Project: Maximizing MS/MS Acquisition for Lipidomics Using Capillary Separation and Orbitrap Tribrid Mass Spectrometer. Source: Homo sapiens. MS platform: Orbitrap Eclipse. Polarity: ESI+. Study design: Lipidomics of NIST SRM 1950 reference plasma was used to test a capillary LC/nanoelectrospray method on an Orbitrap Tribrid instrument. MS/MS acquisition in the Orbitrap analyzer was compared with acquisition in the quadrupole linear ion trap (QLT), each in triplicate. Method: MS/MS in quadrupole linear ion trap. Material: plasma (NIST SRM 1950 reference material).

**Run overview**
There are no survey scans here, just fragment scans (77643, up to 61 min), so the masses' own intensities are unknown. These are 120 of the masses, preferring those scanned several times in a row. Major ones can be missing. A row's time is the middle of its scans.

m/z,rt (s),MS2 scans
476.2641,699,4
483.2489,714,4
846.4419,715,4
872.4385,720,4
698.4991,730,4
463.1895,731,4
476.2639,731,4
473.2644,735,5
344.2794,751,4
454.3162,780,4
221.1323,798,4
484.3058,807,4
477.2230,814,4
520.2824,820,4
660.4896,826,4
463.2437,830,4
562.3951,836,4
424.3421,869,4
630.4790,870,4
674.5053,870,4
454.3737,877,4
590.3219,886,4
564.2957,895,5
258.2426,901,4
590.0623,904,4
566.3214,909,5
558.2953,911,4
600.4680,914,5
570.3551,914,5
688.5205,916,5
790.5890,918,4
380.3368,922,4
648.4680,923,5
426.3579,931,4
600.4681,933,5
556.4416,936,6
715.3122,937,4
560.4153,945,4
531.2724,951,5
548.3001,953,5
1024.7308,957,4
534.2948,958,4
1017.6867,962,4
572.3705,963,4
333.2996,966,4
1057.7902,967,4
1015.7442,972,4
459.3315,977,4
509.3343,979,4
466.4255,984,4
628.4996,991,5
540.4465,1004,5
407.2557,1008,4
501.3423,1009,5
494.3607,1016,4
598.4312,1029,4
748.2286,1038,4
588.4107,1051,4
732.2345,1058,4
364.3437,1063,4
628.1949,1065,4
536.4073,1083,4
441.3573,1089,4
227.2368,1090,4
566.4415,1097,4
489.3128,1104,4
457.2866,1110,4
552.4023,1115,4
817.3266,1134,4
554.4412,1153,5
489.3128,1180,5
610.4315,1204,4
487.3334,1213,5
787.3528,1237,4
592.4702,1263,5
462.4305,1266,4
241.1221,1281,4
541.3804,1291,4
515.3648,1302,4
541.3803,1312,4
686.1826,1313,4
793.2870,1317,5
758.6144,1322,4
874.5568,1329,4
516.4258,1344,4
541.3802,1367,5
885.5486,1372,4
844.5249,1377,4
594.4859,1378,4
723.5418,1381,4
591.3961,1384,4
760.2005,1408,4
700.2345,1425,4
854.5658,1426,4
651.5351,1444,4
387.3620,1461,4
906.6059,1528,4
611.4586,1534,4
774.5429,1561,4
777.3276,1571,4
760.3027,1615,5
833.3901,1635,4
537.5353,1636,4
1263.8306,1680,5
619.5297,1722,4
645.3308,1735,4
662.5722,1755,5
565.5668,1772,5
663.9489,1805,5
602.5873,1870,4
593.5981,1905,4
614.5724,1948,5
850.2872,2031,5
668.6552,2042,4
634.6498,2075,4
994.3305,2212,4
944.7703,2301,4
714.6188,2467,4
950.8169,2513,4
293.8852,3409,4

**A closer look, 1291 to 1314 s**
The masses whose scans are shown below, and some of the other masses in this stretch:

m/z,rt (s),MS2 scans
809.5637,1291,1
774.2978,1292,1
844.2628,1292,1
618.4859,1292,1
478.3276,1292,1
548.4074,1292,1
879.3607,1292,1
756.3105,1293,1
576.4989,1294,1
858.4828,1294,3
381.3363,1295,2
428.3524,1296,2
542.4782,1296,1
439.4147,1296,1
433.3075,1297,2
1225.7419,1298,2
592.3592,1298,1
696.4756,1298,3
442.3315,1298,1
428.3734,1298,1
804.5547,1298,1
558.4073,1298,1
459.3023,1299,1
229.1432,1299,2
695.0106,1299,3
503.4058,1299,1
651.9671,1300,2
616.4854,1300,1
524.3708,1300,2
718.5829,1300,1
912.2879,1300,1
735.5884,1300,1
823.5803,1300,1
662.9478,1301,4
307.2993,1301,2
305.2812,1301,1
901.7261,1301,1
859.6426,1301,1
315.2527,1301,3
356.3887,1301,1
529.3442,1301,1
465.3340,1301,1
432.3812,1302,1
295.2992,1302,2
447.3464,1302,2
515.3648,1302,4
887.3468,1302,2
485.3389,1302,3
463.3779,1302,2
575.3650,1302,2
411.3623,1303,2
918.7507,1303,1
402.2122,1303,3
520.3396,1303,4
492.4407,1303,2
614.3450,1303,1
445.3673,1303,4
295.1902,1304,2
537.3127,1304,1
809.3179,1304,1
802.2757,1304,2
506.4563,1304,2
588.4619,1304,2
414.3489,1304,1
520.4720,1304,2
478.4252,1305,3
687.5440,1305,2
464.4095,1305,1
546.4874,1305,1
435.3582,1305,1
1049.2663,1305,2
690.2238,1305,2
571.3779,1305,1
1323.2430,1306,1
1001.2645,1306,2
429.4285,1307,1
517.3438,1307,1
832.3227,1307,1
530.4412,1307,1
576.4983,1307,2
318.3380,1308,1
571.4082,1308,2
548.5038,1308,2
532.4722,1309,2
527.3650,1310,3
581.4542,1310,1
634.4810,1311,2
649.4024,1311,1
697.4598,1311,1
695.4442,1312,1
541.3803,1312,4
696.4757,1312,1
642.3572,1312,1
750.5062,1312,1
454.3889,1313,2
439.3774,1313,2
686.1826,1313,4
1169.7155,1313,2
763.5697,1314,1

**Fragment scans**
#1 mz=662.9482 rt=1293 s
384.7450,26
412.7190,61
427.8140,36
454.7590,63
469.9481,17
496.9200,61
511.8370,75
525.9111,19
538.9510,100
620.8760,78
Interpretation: Likely inorganic or metal-containing ion.

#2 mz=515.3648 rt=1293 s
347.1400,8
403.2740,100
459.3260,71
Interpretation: C32H52O3P+; most likely C32H51O3P as [M+H]+. No structure assigned. Likely class: Benzene and substituted derivatives. A better scan would help confirm this.
Possible structures for C32H51O3P [M+H]+ (probability): Irgafos 38, CCOP(Oc1c(C)cc(C(C)(C)C)cc1C(C)(C)C)Oc1c(C)cc(C(C)(C)C)cc1C(C)(C)C (0.17); CCCCOP(Oc1ccc(C(C)(C)C)cc1C(C)(C)C)Oc1ccc(C(C)(C)C)cc1C(C)(C)C (in silico) (0.06); tert-butyl bis(2,4-ditert-butylphenyl) phosphite, CC(C)(C)OP(Oc1ccc(C(C)(C)C)cc1C(C)(C)C)Oc1ccc(C(C)(C)C)cc1C(C)(C)C (0.06); other (0.71)

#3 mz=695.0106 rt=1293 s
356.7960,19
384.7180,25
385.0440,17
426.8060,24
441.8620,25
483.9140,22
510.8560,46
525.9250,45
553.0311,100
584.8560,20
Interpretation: Likely inorganic or metal-containing ion.

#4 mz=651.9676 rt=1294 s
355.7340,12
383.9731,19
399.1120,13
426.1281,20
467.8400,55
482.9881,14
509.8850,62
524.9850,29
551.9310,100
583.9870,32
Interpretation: Likely inorganic or metal-containing ion.

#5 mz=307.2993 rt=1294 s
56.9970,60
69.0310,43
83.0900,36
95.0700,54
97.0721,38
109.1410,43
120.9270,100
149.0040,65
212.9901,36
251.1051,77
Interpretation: No confident match or formula.

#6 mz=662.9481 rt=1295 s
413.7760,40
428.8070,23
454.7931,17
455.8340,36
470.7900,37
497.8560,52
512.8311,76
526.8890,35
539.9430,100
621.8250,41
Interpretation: Likely inorganic or metal-containing ion.

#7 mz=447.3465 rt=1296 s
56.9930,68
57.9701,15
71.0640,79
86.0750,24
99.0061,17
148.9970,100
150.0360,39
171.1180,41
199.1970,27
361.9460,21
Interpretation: Tentative composition C28H47O4+. A better scan would help confirm this. Much of the strong signal is not assigned to this ion.

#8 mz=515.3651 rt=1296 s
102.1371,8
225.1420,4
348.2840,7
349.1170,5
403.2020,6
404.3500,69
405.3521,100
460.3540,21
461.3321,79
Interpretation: Ion formula C32H52O3P+; adduct and structure open. A better scan would help confirm this.

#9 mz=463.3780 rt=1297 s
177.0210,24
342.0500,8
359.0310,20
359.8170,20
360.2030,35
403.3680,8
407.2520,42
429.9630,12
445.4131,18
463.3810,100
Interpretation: Unknown.

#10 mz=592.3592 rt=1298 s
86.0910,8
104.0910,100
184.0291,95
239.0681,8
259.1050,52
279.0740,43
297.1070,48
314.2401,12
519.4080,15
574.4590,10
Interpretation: Tentative composition C27H56NNaO9P+. This ion alone may not settle the call.
Annotated peaks: 259.1050 C11H17NO6+•; 297.1070 C9H23NaO7P+

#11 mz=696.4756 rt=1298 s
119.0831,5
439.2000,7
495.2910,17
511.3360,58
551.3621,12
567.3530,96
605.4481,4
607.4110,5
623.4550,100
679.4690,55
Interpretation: Tentative composition C42H67NO5P+. This ion alone may not settle the call.

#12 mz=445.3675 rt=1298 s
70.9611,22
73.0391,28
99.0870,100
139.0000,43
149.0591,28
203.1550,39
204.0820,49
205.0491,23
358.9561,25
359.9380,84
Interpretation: Not annotated.

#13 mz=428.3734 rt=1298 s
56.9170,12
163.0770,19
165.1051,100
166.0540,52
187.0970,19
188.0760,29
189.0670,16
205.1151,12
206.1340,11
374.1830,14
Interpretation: Tentative composition C25H50NO4+. Much of the strong signal is not assigned to this ion.

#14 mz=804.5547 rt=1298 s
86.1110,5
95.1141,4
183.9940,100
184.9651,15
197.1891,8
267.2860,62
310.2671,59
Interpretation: Tentative composition C46H79NO8P+. This ion alone may not settle the call.

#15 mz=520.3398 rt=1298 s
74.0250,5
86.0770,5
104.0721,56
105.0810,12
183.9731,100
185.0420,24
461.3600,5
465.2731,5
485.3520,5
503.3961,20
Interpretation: Ion formula C26H51NO7P+; adduct and structure open. A better scan would help confirm this. Much of the strong signal is not assigned to this ion.

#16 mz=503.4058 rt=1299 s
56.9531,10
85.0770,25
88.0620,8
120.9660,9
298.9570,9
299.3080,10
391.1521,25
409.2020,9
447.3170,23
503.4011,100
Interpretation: No annotation.

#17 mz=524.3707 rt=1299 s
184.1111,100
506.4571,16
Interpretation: Ion formula C26H55NO7P+; adduct and structure open.
Annotated peaks: 184.1111 C13H14N+

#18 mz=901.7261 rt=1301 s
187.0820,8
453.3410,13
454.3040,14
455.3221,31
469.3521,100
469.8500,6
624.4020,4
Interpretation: Tentative composition C57H98NaO6+.
Annotated peaks: 454.3040 C27H43NaO4+•; 469.3521 C27H49O6+

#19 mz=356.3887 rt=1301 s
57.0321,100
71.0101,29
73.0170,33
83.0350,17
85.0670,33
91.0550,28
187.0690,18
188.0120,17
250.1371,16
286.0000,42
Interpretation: Tentative composition C23H50NO+.

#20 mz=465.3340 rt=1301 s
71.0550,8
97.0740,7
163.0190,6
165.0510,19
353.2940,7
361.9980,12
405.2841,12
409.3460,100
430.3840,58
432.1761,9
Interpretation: Tentative composition C29H46NaO3+.
Annotated peaks: 165.0510 C7H10NaO3+
Possible structures for C29H46O3 [M+Na]+ (probability): Testosterone decanoate, CCCCCCCCCC(=O)OC1CCC2C3CCC4=CC(=O)CCC4(C)C3CCC12C (0.23); other (0.77)

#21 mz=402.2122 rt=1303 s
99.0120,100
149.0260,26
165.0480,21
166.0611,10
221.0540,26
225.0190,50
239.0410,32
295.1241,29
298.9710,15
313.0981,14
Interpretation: Likely siloxane background ion. A better scan would help confirm this.

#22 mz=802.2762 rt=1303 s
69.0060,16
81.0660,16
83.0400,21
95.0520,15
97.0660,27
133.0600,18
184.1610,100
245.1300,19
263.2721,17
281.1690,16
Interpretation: Unknown.

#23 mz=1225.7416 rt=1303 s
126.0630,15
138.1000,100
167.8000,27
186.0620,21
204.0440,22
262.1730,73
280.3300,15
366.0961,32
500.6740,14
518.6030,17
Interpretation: Tentative composition C60H109N2O23+. A better scan would help confirm this. Much of the strong signal is not assigned to this ion.

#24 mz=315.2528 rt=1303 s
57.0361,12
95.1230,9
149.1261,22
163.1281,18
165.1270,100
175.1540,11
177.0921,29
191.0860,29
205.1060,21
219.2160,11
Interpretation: Tentative composition C18H35O4+. Much of the strong signal is not assigned to this ion.

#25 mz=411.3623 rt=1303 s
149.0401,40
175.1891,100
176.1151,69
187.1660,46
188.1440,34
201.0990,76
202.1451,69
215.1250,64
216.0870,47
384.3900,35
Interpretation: Tentative composition C29H47O+. A better scan would help confirm this. Much of the strong signal is not assigned to this ion.

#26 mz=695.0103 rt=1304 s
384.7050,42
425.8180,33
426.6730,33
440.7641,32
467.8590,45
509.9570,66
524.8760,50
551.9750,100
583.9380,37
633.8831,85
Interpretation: Likely inorganic or metal-containing ion.

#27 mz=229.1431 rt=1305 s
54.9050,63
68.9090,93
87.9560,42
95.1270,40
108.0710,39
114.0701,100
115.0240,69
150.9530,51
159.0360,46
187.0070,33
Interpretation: Unassigned.

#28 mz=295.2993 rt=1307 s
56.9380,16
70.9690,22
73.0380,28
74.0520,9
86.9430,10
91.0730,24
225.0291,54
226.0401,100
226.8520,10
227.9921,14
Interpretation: Tentative composition C20H39O+. A better scan would help confirm this. Much of the strong signal is not assigned to this ion.

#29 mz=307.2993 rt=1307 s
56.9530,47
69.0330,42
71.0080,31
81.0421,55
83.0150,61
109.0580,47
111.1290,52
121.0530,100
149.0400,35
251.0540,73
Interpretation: Not annotated.

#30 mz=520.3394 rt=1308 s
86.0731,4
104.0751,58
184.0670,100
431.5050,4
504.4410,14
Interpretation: Tentative composition C26H51NO7P+. Much of the strong signal is not assigned to this ion.

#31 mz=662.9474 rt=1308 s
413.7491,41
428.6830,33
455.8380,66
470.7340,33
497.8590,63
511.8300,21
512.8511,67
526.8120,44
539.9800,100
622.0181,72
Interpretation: Likely inorganic or metal-containing ion.

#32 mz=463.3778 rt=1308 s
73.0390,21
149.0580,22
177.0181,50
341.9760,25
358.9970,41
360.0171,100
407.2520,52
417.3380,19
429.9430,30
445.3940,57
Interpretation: Unknown.

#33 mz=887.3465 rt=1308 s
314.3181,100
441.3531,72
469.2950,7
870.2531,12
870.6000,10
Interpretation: Tentative composition C46H56NaO16+.
Annotated peaks: 469.2950 C29H41O5+

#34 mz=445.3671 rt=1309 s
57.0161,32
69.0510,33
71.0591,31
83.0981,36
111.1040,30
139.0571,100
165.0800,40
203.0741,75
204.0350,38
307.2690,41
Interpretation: Not annotated.

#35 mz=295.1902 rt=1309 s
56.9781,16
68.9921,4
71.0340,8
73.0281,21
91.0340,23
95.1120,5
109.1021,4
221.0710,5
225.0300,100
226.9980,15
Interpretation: Tentative composition C17H27O4+. Much of the strong signal is not assigned to this ion.

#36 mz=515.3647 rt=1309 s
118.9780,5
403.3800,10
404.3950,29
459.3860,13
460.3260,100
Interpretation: Ion formula C32H52O3P+; adduct and structure open. A better scan would help confirm this.

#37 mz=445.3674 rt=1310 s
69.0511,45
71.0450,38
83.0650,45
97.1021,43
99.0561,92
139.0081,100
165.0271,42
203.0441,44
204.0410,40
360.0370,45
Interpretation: Unknown.

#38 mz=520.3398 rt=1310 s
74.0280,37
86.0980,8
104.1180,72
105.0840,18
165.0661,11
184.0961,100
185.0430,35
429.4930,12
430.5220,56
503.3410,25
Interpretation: Tentative composition C26H51NO7P+.

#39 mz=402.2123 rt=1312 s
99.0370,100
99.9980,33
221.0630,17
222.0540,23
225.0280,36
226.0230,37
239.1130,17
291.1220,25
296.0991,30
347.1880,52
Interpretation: Likely siloxane background ion. A better scan would help confirm this.

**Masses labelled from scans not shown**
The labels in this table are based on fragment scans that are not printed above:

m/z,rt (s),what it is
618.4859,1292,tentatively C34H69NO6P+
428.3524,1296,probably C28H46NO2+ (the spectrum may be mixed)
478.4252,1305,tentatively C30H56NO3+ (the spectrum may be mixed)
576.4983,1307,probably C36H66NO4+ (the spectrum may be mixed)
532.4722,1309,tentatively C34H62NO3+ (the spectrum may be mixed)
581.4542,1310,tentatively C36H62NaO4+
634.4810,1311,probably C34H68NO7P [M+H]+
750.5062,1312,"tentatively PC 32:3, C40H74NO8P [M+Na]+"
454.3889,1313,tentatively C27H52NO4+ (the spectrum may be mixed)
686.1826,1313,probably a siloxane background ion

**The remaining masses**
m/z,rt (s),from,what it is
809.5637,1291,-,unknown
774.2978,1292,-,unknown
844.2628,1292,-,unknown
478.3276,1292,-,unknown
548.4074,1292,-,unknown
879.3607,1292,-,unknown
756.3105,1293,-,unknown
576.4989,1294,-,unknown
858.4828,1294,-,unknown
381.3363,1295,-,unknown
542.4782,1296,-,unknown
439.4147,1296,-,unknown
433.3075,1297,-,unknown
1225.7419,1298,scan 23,tentatively C60H109N2O23+ (the spectrum may be mixed)
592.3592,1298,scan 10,tentatively C27H56NNaO9P+
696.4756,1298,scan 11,tentatively C42H67NO5P+
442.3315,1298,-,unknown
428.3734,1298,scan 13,tentatively C25H50NO4+ (the spectrum may be mixed)
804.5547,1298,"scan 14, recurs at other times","tentatively C46H79NO8P+ (perhaps background, or a peak's tail)"
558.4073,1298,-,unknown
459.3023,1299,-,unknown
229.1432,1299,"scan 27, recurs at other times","unknown (perhaps background, or a peak's tail)"
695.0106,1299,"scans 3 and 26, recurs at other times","probably an inorganic or metal-containing ion (perhaps background, or a peak's tail)"
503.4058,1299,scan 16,unknown
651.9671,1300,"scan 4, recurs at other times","probably an inorganic or metal-containing ion (perhaps background, or a peak's tail)"
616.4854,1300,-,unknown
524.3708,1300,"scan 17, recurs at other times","C26H55NO7P+ (perhaps background, or a peak's tail)"
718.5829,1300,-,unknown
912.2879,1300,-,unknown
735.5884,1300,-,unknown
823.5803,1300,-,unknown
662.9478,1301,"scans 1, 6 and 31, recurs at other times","probably an inorganic or metal-containing ion (perhaps background, or a peak's tail)"
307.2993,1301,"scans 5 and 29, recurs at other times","unknown (perhaps background, or a peak's tail)"
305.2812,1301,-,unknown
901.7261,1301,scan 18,tentatively C57H98NaO6+
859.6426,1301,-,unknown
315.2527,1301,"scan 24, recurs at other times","tentatively C18H35O4+ (the spectrum may be mixed) (perhaps background, or a peak's tail)"
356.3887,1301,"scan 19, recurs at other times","tentatively C23H50NO+ (perhaps background, or a peak's tail)"
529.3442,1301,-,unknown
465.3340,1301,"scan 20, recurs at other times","tentatively C29H46NaO3+ (perhaps background, or a peak's tail)"
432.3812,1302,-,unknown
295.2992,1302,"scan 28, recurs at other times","tentatively C20H39O+ (the spectrum may be mixed) (perhaps background, or a peak's tail)"
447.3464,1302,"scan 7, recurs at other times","tentatively C28H47O4+ (the spectrum may be mixed) (perhaps background, or a peak's tail)"
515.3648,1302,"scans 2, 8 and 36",probably C32H51O3P [M+H]+
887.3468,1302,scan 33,tentatively C46H56NaO16+
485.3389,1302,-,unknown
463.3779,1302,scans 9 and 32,unknown
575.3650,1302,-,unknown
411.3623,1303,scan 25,tentatively C29H47O+ (the spectrum may be mixed)
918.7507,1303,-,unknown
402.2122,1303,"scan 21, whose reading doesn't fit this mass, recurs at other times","unknown (perhaps background, or a peak's tail)"
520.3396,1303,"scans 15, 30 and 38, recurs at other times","probably C26H51NO7P+ (the spectrum may be mixed) (perhaps background, or a peak's tail)"
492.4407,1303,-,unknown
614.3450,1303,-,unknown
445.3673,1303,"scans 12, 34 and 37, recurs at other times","unknown (perhaps background, or a peak's tail)"
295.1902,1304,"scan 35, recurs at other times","tentatively C17H27O4+ (the spectrum may be mixed) (perhaps background, or a peak's tail)"
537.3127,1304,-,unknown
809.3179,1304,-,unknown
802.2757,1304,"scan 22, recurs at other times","unknown (perhaps background, or a peak's tail)"
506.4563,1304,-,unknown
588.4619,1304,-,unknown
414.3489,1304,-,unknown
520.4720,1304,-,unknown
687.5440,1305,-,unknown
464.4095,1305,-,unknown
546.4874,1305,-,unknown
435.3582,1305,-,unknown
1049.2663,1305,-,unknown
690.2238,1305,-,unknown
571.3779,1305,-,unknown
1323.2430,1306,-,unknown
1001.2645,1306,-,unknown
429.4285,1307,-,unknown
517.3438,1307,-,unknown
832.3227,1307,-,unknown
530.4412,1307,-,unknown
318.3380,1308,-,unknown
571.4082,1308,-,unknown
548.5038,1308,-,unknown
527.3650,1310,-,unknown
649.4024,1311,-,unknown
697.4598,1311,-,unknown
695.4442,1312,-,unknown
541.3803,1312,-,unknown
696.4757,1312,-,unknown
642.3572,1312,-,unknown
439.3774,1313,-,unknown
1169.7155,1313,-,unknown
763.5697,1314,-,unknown